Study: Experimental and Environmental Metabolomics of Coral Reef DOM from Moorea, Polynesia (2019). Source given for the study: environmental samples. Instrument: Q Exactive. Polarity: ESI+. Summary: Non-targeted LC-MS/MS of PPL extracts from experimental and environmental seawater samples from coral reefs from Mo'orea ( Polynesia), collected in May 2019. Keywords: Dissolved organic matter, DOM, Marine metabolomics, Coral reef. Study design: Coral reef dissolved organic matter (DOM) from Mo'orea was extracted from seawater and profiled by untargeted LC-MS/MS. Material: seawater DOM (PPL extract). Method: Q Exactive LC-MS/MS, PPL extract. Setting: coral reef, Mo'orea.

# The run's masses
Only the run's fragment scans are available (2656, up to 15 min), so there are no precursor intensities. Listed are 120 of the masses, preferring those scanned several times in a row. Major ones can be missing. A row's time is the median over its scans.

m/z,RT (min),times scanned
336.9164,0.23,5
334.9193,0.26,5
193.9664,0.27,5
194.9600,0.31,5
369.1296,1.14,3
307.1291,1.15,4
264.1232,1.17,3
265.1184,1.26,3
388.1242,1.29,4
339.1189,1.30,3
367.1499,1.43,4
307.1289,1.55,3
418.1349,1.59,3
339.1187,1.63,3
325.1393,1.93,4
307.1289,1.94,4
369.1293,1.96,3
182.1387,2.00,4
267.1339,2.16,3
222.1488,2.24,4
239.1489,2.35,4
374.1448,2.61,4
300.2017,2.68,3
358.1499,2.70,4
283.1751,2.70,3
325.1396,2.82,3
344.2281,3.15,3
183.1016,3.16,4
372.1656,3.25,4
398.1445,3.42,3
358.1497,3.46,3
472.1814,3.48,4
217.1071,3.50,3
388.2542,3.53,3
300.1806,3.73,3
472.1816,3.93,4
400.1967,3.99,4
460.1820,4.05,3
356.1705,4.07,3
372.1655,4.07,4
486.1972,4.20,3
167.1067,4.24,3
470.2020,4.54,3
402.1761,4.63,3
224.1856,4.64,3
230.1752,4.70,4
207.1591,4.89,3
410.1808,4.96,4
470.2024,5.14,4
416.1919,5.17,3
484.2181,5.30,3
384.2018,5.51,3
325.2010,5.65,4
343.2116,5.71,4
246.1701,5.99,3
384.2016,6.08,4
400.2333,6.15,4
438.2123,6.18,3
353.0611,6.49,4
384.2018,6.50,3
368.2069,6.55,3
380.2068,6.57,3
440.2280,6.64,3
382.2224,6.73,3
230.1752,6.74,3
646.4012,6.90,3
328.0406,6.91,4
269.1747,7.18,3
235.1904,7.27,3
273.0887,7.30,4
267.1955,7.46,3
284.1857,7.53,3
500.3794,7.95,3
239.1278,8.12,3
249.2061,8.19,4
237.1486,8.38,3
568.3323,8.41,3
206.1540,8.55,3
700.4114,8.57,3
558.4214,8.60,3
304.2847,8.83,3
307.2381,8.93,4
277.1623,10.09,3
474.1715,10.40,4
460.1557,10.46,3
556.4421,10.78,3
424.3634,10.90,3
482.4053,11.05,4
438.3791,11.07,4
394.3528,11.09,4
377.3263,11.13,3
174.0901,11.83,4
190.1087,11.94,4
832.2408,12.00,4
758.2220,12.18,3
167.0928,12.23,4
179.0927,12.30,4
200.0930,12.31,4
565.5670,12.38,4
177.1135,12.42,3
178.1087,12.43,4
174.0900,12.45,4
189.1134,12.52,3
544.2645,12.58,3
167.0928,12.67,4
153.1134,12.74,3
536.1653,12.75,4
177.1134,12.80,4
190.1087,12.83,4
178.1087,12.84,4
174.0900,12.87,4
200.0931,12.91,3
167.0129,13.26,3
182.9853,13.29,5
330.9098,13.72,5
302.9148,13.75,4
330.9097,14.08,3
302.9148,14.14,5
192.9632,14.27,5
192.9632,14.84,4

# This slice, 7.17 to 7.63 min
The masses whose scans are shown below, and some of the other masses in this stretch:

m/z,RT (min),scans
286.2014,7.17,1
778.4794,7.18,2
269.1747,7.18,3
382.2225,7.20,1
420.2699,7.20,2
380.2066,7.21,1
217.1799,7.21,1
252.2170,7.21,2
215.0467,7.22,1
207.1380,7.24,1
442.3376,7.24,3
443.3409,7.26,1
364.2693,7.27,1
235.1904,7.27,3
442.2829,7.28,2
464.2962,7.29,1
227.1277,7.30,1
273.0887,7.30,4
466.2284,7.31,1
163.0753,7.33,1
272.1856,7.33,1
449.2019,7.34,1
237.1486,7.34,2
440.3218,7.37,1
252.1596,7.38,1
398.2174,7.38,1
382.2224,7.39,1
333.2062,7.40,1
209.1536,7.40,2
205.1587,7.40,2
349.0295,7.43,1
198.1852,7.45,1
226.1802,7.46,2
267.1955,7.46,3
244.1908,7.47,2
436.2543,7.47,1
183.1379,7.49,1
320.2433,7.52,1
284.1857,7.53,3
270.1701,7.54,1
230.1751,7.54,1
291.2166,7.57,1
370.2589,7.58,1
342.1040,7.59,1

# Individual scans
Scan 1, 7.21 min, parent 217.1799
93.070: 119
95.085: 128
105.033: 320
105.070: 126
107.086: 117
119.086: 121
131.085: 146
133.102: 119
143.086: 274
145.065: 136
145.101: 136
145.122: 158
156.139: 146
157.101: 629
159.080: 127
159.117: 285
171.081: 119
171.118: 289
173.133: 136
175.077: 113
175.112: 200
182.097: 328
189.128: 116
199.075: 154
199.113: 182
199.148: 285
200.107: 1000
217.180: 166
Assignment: C12H25O3+; most likely C12H24O3 as [M+H]+. No structure assigned. Much of the strong signal is not assigned to this ion.

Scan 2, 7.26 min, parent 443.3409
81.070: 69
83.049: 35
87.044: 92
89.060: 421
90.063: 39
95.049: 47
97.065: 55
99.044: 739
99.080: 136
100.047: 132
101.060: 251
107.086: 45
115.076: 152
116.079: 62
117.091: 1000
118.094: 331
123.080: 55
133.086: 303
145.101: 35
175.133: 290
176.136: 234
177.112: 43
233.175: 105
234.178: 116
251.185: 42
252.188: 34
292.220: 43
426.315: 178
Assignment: C21H48NO8+; most likely C21H44O8 as [M+NH4]+. No structure assigned. What was isolated is the M+1 isotope of that ion. Confidence 0.87.

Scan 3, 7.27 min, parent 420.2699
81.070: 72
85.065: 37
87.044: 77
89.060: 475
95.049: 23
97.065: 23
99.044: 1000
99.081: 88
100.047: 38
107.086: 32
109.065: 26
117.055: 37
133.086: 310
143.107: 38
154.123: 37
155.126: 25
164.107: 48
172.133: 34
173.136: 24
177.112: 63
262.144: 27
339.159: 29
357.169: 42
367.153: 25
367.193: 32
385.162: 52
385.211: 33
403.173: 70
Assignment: Low-mass fragments fit 133.086 C6H13O3+, 99.081 C6H11O+, 99.044 C5H7O2+, 89.060 C4H9O2+, 87.044 C4H7O2+, 81.070 C6H9+. Commonly read as 133.086 (polyethylene glycol unit), 89.060 (polyethylene glycol unit), though other structures fit. Tentative formulas, best first: C19H38N3O7+ 0.11. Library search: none.

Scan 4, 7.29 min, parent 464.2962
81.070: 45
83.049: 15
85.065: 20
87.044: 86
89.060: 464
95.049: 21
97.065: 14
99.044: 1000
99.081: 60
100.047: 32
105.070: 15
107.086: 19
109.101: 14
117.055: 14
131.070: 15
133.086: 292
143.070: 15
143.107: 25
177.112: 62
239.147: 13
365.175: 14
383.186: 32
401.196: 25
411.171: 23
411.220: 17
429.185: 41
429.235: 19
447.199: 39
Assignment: Low-mass fragments fit 133.086 C6H13O3+, 99.081 C6H11O+, 99.044 C5H7O2+, 89.060 C4H9O2+, 87.044 C4H7O2+. Commonly read as 133.086 (polyethylene glycol unit), 89.060 (polyethylene glycol unit), though other structures fit. No formula scored well. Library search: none.

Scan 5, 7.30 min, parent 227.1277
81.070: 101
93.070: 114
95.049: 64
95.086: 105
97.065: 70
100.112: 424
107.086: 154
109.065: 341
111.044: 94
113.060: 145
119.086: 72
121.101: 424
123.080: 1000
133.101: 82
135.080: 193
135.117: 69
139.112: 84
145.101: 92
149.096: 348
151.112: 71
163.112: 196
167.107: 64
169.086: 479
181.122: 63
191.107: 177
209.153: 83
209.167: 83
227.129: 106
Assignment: C12H19O4+; most likely C12H18O4 as [M+H]+. No structure assigned. Confidence 0.83.
Annotated peaks:
81.070 C6H9+
93.070 C7H9+
95.049 C6H7O+
95.086 C7H11+
97.065 C6H9O+
107.086 C8H11+
109.065 C7H9O+
111.044 C6H7O2+
113.060 C6H9O2+
119.086 C9H11+
121.101 C9H13+
123.080 C8H11O+
133.101 C10H13+ loss of C2H6O4
135.080 C9H11O+ loss of C3H8O3
135.117 C10H15+ loss of C2H4O4
139.112 C9H15O+ loss of C3H4O3
145.101 C11H13+
149.096 C10H13O+ loss of C2H6O3
151.112 C10H15O+ loss of C2H4O3
163.112 C11H15O+ loss of CH2O2 + H2O
167.107 C10H15O2+ loss of C2H4O2
169.086 C9H13O3+ loss of C3H6O
181.122 C11H17O2+ loss of CH2O2
191.107 C12H15O2+ loss of 2 H2O
227.129 C12H19O4+ precursor

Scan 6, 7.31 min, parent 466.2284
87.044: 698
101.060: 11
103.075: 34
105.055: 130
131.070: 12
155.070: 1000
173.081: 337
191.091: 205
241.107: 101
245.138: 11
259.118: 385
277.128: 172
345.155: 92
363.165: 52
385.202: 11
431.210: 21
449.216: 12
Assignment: [M+NH4]+ of C20H32O11, probably CC(O)CC(=O)OC(C)CC(=O)OC(C)CC(=O)OC(C)CC(=O)OC(C)CC(=O)O. Confidence 0.74.
Possible structures for C20H32O11 [M+NH4]+ (probability):
CC(O)CC(=O)OC(C)CC(=O)OC(C)CC(=O)OC(C)CC(=O)OC(C)CC(=O)O: 0.74
none of these: 0.26
Annotated peaks:
87.044 C4H7O2+
105.055 C4H9O3+
155.070 C8H11O3+
173.081 C8H13O4+
191.091 C8H15O5+
241.107 C12H17O5+
259.118 C12H19O6+
277.128 C12H21O7+
345.155 C16H25O8+
363.165 C16H27O9+

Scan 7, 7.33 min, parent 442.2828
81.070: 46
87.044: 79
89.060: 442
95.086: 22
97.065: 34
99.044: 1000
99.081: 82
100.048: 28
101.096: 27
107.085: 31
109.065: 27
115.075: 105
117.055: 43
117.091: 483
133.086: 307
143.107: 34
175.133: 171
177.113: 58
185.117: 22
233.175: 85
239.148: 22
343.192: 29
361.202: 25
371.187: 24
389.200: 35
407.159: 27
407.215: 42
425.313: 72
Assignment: Low-mass fragments fit 133.086 C6H13O3+, 117.091 C6H13O2+, 115.075 C6H11O2+, 99.081 C6H11O+, 99.044 C5H7O2+, 89.060 C4H9O2+, 87.044 C4H7O2+. Commonly read as 133.086 (polyethylene glycol unit), 89.060 (polyethylene glycol unit), though other structures fit. Tentative formulas, best first: C20H44NO7S+ 0.10. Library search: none.

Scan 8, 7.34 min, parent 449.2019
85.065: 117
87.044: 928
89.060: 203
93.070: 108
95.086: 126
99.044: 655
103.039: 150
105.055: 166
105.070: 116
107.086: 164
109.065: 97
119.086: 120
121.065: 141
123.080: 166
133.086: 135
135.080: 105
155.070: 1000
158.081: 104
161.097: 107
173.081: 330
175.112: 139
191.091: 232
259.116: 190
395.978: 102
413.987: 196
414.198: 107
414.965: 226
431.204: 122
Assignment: Appears at about the same time as scan 6, and together they fit one molecule, C20H32O11, as [M+NH4]+ there and [M+H]+ here. [M+H]+ of C20H32O11; a weak lead is CC(O)CC(=O)OC(C)CC(=O)OC(C)CC(=O)OC(C)CC(=O)OC(C)CC(=O)O or something close to it. Confidence 0.51.
Possible structures (probability):
CC(O)CC(=O)OC(C)CC(=O)OC(C)CC(=O)OC(C)CC(=O)OC(C)CC(=O)O as [M+H]+: 0.27
CC(O)CC(=O)OCC(OC(=O)CC(C)O)C(COC(=O)CC(C)O)OC(=O)CC(C)O as [M+H-H2O]+: 0.04
none of these: 0.69
Annotated peaks:
85.065 C5H9O+
87.044 C4H7O2+
89.060 C4H9O2+
93.070 C7H9+
95.086 C7H11+
99.044 C5H7O2+
103.039 C4H7O3+
105.055 C4H9O3+
105.070 C8H9+
107.086 C8H11+
109.065 C7H9O+
119.086 C9H11+
121.065 C8H9O+
123.080 C8H11O+
133.086 C6H13O3+
135.080 C9H11O+
155.070 C8H11O3+
161.097 C11H13O+
173.081 C8H13O4+
175.112 C12H15O+
191.091 C8H15O5+

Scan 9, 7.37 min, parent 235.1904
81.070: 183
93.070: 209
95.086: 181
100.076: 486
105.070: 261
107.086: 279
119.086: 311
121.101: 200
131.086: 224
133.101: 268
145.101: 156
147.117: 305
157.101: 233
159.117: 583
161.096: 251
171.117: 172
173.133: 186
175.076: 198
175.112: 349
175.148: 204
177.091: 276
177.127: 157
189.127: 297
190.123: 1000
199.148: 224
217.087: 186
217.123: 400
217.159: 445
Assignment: Composition C12H27O4+; not identified further. This scan alone may not settle the call. Much of the strong signal is not assigned to this ion.

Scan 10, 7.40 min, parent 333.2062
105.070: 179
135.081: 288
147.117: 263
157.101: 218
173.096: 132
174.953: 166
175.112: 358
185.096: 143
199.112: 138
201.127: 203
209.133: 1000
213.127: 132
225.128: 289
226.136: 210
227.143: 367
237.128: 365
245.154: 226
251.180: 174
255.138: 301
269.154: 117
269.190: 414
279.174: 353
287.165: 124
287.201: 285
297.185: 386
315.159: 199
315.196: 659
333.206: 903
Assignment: Composition C20H29O4+; not identified further. Confidence 1.00.
Annotated peaks:
105.070 C8H9+
135.081 C9H11O+
147.117 C11H15+
157.101 C12H13+
173.096 C12H13O+
175.112 C12H15O+
185.096 C13H13O+
199.112 C14H15O+
201.127 C14H17O+
213.127 C15H17O+
226.136 C16H18O+•
227.143 C16H19O+
237.128 C17H17O+
245.154 C16H21O2+ loss of C4H8O2
251.180 C19H23+
255.138 C17H19O2+
269.154 C18H21O2+
269.190 C19H25O+ loss of CH2O2 + H2O
279.174 C20H23O+ loss of 3 H2O
287.165 C18H23O3+ loss of C2H6O
287.201 C19H27O2+ loss of CH2O2
297.185 C20H25O2+ loss of 2 H2O
315.196 C20H27O3+ loss of H2O
333.206 C20H29O4+ precursor

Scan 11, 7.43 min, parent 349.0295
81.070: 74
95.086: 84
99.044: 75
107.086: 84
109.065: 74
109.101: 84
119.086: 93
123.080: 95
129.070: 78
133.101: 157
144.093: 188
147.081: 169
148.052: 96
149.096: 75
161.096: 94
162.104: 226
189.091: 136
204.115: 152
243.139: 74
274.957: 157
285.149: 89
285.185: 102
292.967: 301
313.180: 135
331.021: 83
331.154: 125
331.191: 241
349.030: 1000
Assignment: Neutral losses: C4H8 to 292.967. Low-mass fragments fit 133.101 C10H13+, 129.070 C10H9+, 123.080 C8H11O+, 119.086 C9H11+, 109.101 C8H13+, 109.065 C7H9O+, 107.086 C8H11+, 99.044 C5H7O2+, 95.086 C7H11+, 81.070 C6H9+. No formula scored well. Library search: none.

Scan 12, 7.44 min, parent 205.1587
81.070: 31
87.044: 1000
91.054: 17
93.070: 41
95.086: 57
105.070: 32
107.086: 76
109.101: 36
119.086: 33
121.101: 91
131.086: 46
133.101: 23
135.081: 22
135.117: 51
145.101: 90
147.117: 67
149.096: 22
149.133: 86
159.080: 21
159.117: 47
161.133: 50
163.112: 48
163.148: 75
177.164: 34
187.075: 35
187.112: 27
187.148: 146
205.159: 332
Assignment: Composition C14H21O+; not identified further. Much of the strong signal is not assigned to this ion.

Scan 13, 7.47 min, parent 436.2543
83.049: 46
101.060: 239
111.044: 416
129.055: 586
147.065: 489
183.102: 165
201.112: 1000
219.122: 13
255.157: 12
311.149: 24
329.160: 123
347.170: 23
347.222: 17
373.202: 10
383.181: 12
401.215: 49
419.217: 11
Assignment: [M+NH4]+ of C20H34O9; best candidate, uncertain: (AA-BD)2 linear, O=C(O)CCCCC(=O)OCCCCOC(=O)CCCCC(=O)OCCCCO. Confidence 0.63.
Possible structures for C20H34O9 [M+NH4]+ (probability):
(AA-BD)2 linear, O=C(O)CCCCC(=O)OCCCCOC(=O)CCCCC(=O)OCCCCO: 0.63
none of these: 0.37
Annotated peaks:
83.049 C5H7O+
101.060 C5H9O2+
111.044 C6H7O2+
129.055 C6H9O3+
147.065 C6H11O4+
183.102 C10H15O3+
201.112 C10H17O4+

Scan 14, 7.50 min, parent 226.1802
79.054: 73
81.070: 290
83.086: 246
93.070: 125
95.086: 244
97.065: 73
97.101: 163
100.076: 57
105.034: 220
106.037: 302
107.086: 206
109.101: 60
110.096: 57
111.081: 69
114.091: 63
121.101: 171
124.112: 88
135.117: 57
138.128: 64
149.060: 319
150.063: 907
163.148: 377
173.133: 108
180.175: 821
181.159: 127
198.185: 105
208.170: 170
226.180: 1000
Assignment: Composition C13H24NO2+; not identified further. Confidence 1.00.
Annotated peaks:
79.054 C6H7+
81.070 C6H9+
83.086 C6H11+
93.070 C7H9+
95.086 C7H11+
97.065 C6H9O+
97.101 C7H13+
100.076 C5H10NO+
105.034 C7H5O+
107.086 C8H11+
109.101 C8H13+
110.096 C7H12N+
111.081 C7H11O+
114.091 C6H12NO+
121.101 C9H13+
124.112 C8H14N+
135.117 C10H15+ loss of C3H9NO2
138.128 C9H16N+ loss of C4H8O2
163.148 C12H19+ loss of CH5NO2
173.133 C13H17+ loss of 2 H2O + NH3
180.175 C12H22N+ loss of CH2O2
181.159 C12H21O+ loss of CH3NO
198.185 C12H24NO+ loss of CO
208.170 C13H22NO+ loss of H2O
226.180 C13H24NO2+ precursor

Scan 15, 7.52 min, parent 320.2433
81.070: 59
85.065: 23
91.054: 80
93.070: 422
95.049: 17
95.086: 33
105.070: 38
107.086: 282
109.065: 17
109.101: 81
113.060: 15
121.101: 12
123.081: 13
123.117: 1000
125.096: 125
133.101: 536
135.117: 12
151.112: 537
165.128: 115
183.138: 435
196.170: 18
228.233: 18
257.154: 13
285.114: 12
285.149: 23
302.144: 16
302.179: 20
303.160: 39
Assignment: C16H34NO5+; most likely C16H30O5 as [M+NH4]+. No structure assigned. Confidence 0.89.
Annotated peaks:
81.070 C6H9+
91.054 C7H7+
93.070 C7H9+
107.086 C8H11+
109.101 C8H13+
123.117 C9H15+
125.096 C8H13O+
133.101 C10H13+
151.112 C10H15O+
165.128 C11H17O+

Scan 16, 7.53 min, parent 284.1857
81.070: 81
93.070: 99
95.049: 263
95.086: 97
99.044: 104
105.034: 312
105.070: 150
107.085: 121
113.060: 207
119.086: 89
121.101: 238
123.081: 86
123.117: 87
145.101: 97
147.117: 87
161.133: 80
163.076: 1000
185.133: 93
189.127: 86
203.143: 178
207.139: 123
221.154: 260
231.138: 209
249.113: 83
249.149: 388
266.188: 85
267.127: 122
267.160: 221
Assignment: C15H26NO4+; most likely C15H22O4 as [M+NH4]+. No structure assigned. Confidence 0.95.
Annotated peaks:
81.070 C6H9+
93.070 C7H9+
95.049 C6H7O+
95.086 C7H11+
99.044 C5H7O2+
105.034 C7H5O+
105.070 C8H9+
107.085 C8H11+
113.060 C6H9O2+
119.086 C9H11+
121.101 C9H13+
123.081 C8H11O+
123.117 C9H15+
145.101 C11H13+
147.117 C11H15+
161.133 C12H17+
185.133 C14H17+
189.127 C13H17O+
203.143 C14H19O+
207.139 C13H19O2+ loss of C2H7NO2
221.154 C14H21O2+ loss of CH5NO2
231.138 C15H19O2+ loss of 2 H2O + NH3
249.149 C15H21O3+ loss of H2O + NH3
267.160 C15H23O4+ loss of NH3

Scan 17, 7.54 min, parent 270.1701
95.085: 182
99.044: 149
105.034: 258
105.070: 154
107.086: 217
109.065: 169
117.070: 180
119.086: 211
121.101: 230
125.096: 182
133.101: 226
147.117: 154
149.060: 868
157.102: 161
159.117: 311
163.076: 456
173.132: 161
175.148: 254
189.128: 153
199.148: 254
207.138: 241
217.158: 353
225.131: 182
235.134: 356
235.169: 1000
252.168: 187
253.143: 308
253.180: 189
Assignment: C14H24NO4+; most likely C14H20O4 as [M+NH4]+. No structure assigned. Confidence 0.76.
Annotated peaks:
95.085 C7H11+
99.044 C5H7O2+
105.034 C7H5O+
105.070 C8H9+
107.086 C8H11+
109.065 C7H9O+
117.070 C9H9+
119.086 C9H11+
121.101 C9H13+
125.096 C8H13O+
133.101 C10H13+
147.117 C11H15+
157.102 C12H13+
159.117 C12H15+
173.132 C13H17+
175.148 C13H19+ loss of CH5NO4
189.128 C13H17O+
207.138 C13H19O2+ loss of CH5NO2
235.134 C14H19O3+ loss of H2O + NH3
253.143 C14H21O4+ loss of NH3

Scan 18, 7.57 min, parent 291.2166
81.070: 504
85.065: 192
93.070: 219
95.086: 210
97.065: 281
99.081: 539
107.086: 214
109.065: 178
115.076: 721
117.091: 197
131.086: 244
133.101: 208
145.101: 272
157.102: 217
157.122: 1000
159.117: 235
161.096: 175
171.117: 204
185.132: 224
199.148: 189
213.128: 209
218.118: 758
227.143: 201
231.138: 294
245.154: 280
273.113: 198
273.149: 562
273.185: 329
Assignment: Ion formula probably C15H31O5+. Confidence 0.61.
Annotated peaks:
81.070 C6H9+
85.065 C5H9O+
93.070 C7H9+
95.086 C7H11+
97.065 C6H9O+
99.081 C6H11O+
107.086 C8H11+
109.065 C7H9O+
115.076 C6H11O2+
117.091 C6H13O2+
131.086 C10H11+
133.101 C10H13+
145.101 C11H13+
157.122 C9H17O2+
159.117 C12H15+

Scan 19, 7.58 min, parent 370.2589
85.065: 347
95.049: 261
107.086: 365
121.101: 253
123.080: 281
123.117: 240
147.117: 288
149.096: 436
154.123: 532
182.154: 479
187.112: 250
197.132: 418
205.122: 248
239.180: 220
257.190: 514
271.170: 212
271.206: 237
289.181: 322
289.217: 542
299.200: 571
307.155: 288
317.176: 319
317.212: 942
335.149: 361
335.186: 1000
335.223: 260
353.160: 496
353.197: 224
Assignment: Composition C20H36NO5+; not identified further. Confidence 0.97.
Annotated peaks:
85.065 C5H9O+
95.049 C6H7O+
107.086 C8H11+
121.101 C9H13+
123.080 C8H11O+
123.117 C9H15+
147.117 C11H15+
149.096 C10H13O+
154.123 C9H16NO+
182.154 C11H20NO+
187.112 C13H15O+
197.132 C15H17+
239.180 C18H23+
257.190 C18H25O+
271.170 C18H23O2+
271.206 C19H27O+
289.181 C18H25O3+
289.217 C19H29O2+
299.200 C20H27O2+
317.212 C20H29O3+ loss of 2 H2O + NH3
335.223 C20H31O4+ loss of H2O + NH3

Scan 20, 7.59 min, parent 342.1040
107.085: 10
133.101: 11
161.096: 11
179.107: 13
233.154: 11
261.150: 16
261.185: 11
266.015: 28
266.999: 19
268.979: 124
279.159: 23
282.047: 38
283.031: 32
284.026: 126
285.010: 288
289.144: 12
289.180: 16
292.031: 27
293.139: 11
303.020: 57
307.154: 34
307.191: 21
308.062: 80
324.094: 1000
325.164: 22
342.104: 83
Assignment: Neutral losses: H2O to 324.094. Tentative formulas, best first: C21H13FN3O+ 0.55. Top candidate: [M+H]+ of C21H12FN3O. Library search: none.

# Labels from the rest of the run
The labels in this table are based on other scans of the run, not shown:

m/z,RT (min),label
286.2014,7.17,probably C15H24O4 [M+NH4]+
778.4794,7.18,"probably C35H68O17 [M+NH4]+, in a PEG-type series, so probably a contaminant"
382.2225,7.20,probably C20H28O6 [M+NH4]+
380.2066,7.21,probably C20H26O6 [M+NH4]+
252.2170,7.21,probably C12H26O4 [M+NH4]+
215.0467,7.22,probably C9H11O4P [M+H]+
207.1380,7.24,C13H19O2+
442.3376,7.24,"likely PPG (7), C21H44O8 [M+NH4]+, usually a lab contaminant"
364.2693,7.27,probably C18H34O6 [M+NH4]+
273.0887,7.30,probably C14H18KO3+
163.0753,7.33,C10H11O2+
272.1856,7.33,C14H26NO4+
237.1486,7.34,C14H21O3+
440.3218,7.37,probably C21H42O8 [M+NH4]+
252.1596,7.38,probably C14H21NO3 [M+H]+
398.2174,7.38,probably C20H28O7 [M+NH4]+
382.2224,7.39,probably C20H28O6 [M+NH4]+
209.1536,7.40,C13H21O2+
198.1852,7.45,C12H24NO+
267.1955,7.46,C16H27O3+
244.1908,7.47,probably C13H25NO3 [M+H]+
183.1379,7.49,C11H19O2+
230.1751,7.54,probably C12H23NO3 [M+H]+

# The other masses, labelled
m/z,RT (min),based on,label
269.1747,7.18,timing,probably [M+H]+ of the molecule that gives 286.2014 (C15H24O4)
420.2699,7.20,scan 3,unknown
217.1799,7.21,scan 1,probably C12H24O3 [M+H]+ (the spectrum may be mixed)
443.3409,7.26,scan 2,perhaps an isotope peak of C21H48NO8+
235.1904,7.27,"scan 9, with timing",probably [M+H]+ of the molecule that gives 252.2170 (C12H26O4)
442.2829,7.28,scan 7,unknown
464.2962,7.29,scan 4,unknown
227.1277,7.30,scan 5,probably C12H18O4 [M+H]+
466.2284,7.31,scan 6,"likely CC(O)CC(=O)OC(C)CC(=O)OC(C)CC(=O)OC(C)CC(=O)OC(C)CC(=O)O, C20H32O11 [M+NH4]+"
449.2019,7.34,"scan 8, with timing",probably [M+H]+ of the molecule that gives 466.2284 (C20H32O11)
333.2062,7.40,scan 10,C20H29O4+
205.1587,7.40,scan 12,probably C14H21O+ (the spectrum may be mixed)
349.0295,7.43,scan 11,unknown
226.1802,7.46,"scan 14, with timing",probably [M+H-H2O]+ of the molecule that gives 244.1908 (C13H25NO3)
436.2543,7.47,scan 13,"tentatively (AA-BD)2 linear, C20H34O9 [M+NH4]+, usually a lab contaminant"
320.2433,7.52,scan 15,probably C16H30O5 [M+NH4]+
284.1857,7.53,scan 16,probably C15H22O4 [M+NH4]+
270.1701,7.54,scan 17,probably C14H20O4 [M+NH4]+
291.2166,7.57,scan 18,tentatively C15H31O5+
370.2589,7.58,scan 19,C20H36NO5+
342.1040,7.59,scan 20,unknown

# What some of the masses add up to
- At 7.17 min, 2 masses probably come from one molecule, C15H24O4: 286.2014 [M+NH4]+ and 269.1747 [M+H]+.
- At 7.21 min, 2 masses probably come from one molecule, C12H26O4: 252.2170 [M+NH4]+ and 235.1904 [M+H]+.
- At 7.31 min, 2 masses probably come from one molecule, likely CC(O)CC(=O)OC(C)CC(=O)OC(C)CC(=O)OC(C)CC(=O)OC(C)CC(=O)O (C20H32O11): 466.2284 [M+NH4]+ and 449.2019 [M+H]+.
- At 7.47 min, 2 masses probably come from one molecule, C13H25NO3: 244.1908 [M+H]+ and 226.1802 [M+H-H2O]+.